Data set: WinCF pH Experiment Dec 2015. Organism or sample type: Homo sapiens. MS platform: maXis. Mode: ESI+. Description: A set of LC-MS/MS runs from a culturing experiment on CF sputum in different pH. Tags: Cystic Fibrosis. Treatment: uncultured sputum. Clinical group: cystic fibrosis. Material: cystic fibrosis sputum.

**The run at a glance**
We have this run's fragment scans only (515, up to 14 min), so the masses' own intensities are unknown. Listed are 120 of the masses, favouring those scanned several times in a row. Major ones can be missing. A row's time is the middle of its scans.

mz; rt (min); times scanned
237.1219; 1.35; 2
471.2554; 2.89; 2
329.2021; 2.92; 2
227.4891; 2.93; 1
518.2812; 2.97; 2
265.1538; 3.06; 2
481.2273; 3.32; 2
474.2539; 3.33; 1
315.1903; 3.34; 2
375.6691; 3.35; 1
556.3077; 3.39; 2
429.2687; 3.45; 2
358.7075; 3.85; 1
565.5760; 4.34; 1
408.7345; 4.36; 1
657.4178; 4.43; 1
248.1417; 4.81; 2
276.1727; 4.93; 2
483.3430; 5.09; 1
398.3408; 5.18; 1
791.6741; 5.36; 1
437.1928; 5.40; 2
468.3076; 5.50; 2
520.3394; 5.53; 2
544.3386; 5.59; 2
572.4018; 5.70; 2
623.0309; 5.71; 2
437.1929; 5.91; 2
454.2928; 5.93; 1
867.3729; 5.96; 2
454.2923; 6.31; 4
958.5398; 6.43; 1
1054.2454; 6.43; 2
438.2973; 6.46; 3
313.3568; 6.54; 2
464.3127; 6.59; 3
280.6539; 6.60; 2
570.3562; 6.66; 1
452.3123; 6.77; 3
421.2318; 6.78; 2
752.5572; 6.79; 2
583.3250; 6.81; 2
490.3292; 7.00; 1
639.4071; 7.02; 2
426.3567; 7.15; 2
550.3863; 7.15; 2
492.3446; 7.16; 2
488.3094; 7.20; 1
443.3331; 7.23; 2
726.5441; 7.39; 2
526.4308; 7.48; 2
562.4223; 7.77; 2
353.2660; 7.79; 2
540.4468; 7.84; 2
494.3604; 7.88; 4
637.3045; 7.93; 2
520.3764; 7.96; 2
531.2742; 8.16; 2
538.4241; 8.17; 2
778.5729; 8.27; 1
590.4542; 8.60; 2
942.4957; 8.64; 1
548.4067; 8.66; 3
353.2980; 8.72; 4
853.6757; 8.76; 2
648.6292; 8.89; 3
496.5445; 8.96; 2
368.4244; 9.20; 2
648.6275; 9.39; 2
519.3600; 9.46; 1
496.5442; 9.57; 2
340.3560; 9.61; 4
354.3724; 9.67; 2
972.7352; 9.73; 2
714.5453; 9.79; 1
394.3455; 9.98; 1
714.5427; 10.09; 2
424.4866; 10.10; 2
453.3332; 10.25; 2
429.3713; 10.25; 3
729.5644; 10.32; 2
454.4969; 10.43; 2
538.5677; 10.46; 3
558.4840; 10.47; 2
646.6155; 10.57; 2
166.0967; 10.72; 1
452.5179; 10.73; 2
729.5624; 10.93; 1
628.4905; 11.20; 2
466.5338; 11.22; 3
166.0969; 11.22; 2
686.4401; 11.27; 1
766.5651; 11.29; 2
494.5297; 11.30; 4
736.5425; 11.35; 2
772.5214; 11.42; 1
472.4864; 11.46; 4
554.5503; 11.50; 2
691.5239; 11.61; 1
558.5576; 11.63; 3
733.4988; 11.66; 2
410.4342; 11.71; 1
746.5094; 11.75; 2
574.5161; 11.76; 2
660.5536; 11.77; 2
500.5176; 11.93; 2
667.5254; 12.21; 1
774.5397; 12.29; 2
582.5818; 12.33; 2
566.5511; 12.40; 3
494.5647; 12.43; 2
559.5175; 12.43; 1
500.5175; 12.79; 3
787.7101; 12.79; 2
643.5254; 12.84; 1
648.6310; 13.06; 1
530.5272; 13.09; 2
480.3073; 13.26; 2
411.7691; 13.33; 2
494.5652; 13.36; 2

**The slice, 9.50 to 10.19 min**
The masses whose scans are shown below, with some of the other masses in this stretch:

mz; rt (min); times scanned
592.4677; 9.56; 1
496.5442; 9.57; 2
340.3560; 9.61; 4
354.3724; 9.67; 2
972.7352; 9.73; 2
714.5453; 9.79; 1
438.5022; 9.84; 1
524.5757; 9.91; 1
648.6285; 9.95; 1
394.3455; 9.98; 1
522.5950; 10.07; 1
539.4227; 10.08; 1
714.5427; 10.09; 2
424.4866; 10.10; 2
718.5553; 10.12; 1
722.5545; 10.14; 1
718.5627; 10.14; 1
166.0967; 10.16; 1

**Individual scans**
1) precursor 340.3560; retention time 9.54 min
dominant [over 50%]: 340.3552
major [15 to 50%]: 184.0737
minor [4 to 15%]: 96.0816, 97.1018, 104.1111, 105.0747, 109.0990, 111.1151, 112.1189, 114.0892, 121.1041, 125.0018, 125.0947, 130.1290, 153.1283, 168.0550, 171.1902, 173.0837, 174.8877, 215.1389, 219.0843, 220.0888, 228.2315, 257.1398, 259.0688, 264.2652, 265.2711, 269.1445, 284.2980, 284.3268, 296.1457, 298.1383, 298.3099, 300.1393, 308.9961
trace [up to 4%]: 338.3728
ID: Neutral losses: C3H6 to 298.3099. Fragments with one fitting formula: 97.1018 C7H13+. Tentative formulas, best first: C22H46NO+ 0.11. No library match.

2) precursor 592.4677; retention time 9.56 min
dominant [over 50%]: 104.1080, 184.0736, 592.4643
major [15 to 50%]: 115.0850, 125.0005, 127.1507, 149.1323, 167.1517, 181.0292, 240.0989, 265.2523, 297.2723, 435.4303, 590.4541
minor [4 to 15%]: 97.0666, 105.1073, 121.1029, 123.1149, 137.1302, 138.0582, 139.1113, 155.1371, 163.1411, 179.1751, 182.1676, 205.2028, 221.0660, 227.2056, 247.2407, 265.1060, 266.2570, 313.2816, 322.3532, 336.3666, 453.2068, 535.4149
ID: Tentative composition C32H67NO6P+.

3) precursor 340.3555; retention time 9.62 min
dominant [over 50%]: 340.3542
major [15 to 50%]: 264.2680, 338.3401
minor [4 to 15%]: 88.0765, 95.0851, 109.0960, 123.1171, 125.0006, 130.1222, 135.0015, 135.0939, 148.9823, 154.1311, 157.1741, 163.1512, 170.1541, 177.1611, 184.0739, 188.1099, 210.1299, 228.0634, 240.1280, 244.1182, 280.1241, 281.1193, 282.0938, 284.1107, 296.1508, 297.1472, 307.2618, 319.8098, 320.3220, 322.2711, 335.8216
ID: Fragments with one fitting formula: 170.1541 C10H20NO+, 123.1171 C9H15+, 95.0851 C7H11+, 88.0765 C4H10NO+. No formula scored well. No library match.

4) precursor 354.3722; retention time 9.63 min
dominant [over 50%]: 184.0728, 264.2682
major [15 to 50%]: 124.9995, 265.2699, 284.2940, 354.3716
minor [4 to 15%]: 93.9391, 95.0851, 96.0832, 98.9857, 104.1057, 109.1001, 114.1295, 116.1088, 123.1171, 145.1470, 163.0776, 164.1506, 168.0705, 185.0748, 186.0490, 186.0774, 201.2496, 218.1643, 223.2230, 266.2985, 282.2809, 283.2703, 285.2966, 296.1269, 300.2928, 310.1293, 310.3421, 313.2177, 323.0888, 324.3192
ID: Fragments with one fitting formula: 123.1171 C9H15+, 109.1001 C8H13+. No formula scored well. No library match.

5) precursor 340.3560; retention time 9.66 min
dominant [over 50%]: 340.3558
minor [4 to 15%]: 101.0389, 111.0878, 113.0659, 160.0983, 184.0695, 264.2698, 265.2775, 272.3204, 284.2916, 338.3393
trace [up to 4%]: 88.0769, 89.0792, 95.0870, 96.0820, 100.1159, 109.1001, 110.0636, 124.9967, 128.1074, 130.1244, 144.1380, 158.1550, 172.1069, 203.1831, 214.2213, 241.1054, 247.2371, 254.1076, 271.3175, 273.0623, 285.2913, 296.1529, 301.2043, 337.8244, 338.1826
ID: Fragments with one fitting formula: 128.1074 C7H14NO+, 101.0389 C8H5+. No formula scored well. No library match.

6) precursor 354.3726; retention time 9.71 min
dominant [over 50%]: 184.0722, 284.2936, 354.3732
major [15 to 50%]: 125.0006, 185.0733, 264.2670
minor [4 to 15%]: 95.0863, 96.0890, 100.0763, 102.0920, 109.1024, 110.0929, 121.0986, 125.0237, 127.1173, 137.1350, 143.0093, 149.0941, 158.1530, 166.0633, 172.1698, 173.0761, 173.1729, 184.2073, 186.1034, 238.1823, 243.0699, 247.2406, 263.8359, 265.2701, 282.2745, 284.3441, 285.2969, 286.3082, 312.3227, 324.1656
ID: Fragments with one fitting formula: 172.1698 C10H22NO+, 125.0237 C6H5O3+, 102.0920 C5H12NO+, 100.0763 C5H10NO+, 95.0863 C7H11+. No formula scored well. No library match.

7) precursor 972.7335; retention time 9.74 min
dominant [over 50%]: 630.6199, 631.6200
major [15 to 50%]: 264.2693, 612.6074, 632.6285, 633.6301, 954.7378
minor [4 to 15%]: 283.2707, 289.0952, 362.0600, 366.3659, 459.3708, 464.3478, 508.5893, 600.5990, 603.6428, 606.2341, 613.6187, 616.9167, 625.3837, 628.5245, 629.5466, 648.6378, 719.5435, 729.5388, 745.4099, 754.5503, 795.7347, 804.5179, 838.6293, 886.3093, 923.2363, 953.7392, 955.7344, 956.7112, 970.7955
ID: Likely the lipid Hex2Cer 42:2;O2 (C54H101NO13, [M+H]+).
Peak assignments:
264.2693 = C18H34N+
459.3708 = C29H49NO3+•
603.6428 = C42H83O+
612.6074 = C42H78NO+
629.5466 = C41H73O4+
630.6199 = C42H80NO2+
632.6285 = C42H82NO2+
956.7112 = C54H100O13+•

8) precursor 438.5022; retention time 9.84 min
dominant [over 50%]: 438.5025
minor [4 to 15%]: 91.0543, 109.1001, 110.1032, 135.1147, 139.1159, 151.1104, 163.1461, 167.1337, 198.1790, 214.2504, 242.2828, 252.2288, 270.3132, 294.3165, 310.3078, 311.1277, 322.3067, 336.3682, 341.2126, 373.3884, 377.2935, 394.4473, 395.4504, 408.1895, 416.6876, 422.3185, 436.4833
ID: Tentative composition C30H64N+.

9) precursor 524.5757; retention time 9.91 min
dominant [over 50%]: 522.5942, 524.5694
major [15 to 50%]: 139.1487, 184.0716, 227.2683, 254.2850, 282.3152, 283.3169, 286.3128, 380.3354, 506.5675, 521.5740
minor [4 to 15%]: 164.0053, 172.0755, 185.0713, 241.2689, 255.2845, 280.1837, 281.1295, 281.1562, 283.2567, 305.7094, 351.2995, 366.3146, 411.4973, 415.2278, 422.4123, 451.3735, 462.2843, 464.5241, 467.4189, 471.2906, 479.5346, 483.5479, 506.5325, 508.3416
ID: Neutral losses: H2O to 506.5675. Fragments with one fitting formula: 139.1487 C10H19+. No formula scored well. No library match.

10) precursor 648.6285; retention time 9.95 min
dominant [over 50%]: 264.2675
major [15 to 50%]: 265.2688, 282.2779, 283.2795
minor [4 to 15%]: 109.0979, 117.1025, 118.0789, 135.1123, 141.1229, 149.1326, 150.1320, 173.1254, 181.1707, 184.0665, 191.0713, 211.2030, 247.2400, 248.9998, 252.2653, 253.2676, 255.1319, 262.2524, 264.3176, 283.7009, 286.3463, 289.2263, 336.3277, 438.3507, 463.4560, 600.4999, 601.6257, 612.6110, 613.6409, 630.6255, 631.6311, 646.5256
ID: The fragments point to ceramide: Cer 18:1;O2/24:1, C42H81NO3, [M+H]+.
Peak assignments:
149.1326 = C11H17+
247.2400 = C18H31+
262.2524 = C18H32N+
264.2675 = C18H34N+
282.2779 = C18H36NO+

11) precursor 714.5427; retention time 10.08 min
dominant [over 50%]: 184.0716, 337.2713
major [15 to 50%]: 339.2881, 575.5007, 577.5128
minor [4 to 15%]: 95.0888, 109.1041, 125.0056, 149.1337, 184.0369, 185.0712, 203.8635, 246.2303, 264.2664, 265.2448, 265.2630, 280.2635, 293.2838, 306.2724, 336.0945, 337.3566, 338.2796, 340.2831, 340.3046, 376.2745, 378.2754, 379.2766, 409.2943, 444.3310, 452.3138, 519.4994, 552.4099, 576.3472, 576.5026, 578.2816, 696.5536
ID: Lipid: PC O-32:3 (C40H76NO7P, [M+H]+).
Peak assignments:
184.0369 = C4H11NO5P+
264.2664 = C18H34N+
280.2635 = C18H34NO+
293.2838 = C20H37O+
337.2713 = C21H37O3+
338.2796 = C17H41NO3P+
339.2881 = C21H39O3+
340.2831 = C20H38NO3+
452.3138 = C22H47NO6P+
575.5007 = C37H67O4+ (loss of C3H10NO3P)

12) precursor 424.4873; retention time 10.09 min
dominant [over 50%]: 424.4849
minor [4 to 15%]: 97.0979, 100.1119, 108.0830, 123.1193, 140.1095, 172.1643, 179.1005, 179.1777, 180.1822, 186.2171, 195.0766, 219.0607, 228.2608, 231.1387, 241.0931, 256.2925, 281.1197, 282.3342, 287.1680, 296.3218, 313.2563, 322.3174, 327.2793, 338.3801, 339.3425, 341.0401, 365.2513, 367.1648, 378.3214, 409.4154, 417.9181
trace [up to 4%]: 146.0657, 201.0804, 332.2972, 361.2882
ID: Tentative composition C29H62N+. A better scan would help confirm this.

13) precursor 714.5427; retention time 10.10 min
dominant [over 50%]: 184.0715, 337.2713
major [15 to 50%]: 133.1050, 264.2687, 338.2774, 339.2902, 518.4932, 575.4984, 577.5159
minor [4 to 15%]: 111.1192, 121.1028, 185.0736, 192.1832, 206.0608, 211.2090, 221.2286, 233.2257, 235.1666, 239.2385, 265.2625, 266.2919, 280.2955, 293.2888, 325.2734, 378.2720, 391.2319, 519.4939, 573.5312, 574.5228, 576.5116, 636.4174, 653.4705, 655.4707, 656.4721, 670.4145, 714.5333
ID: Tentative composition C40H77NO7P+. A better scan would help confirm this.
Peak assignments:
233.2257 = C17H29+
264.2687 = C18H34N+
325.2734 = C20H37O3+
337.2713 = C21H37O3+
518.4932 = C34H64NO2+ (loss of C6H13O5P)
575.4984 = C37H67O4+ (loss of C3H10NO3P)
576.5116 = C33H71NO4P+ (loss of C7H6O3)
577.5159 = C37H69O4+ (loss of C3H8NO3P)
655.4707 = C37H68O7P+ (loss of C3H9N)
656.4721 = C37H69O7P+•
714.5333 = C40H77NO7P+ precursor

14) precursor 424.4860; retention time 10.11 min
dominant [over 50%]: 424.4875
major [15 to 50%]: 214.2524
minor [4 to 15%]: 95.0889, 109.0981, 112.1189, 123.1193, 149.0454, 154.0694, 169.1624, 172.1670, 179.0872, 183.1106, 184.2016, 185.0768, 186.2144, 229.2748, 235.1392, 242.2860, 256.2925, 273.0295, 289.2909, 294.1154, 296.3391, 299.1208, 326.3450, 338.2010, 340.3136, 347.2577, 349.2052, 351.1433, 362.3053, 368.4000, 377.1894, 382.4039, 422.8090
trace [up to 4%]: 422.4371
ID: Tentative composition C29H62N+.

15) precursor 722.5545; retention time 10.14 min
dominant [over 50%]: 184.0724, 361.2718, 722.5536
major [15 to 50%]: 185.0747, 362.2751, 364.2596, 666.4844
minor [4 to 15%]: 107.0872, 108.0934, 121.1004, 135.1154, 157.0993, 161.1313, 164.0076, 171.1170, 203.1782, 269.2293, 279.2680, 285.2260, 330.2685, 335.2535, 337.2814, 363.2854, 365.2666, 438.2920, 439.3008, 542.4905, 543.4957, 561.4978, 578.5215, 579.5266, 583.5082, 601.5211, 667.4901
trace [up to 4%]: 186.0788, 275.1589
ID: Neutral losses: C6H12O6 to 542.4905. Fragments with one fitting formula: 121.1004 C9H13+. No formula scored well. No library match.

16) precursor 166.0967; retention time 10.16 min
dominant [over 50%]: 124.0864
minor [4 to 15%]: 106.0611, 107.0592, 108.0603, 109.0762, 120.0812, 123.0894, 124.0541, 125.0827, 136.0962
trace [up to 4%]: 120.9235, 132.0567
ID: C8H12N3O+; most likely C8H11N3O as [M+H]+. No structure assigned.
Peak assignments:
107.0592 = C6H7N2+ (loss of C2H5NO)
109.0762 = C6H9N2+ (loss of C2H3NO)
124.0864 = C6H10N3+ (loss of C2H2O)
Chance of each structure for C8H11N3O [M+H]+:
CC(=O)Nc1nc(N)ccc1C (in silico), p=8%
CC(=O)Nc1ccc(C)c(N)n1 (in silico), p=4%
CC(=O)Nc1cc(C)cc(N)n1 (in silico), p=4%
not listed, p=84%

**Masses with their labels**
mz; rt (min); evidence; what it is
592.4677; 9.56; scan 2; tentatively C32H67NO6P+
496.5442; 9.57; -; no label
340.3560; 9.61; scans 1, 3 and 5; no label
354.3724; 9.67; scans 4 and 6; no label
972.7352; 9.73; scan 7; likely Hex2Cer 42:2;O2, C54H101NO13 [M+H]+
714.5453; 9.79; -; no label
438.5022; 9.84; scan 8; tentatively C30H64N+
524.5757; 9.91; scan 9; no label
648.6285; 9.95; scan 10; Cer 18:1;O2/24:1, C42H81NO3 [M+H]+
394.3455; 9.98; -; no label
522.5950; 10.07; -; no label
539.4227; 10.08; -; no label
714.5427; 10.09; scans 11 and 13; PC O-32:3, C40H76NO7P [M+H]+
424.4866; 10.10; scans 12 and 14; tentatively C29H62N+
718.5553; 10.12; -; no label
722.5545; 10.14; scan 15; no label
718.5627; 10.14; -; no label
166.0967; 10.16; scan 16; probably C8H11N3O [M+H]+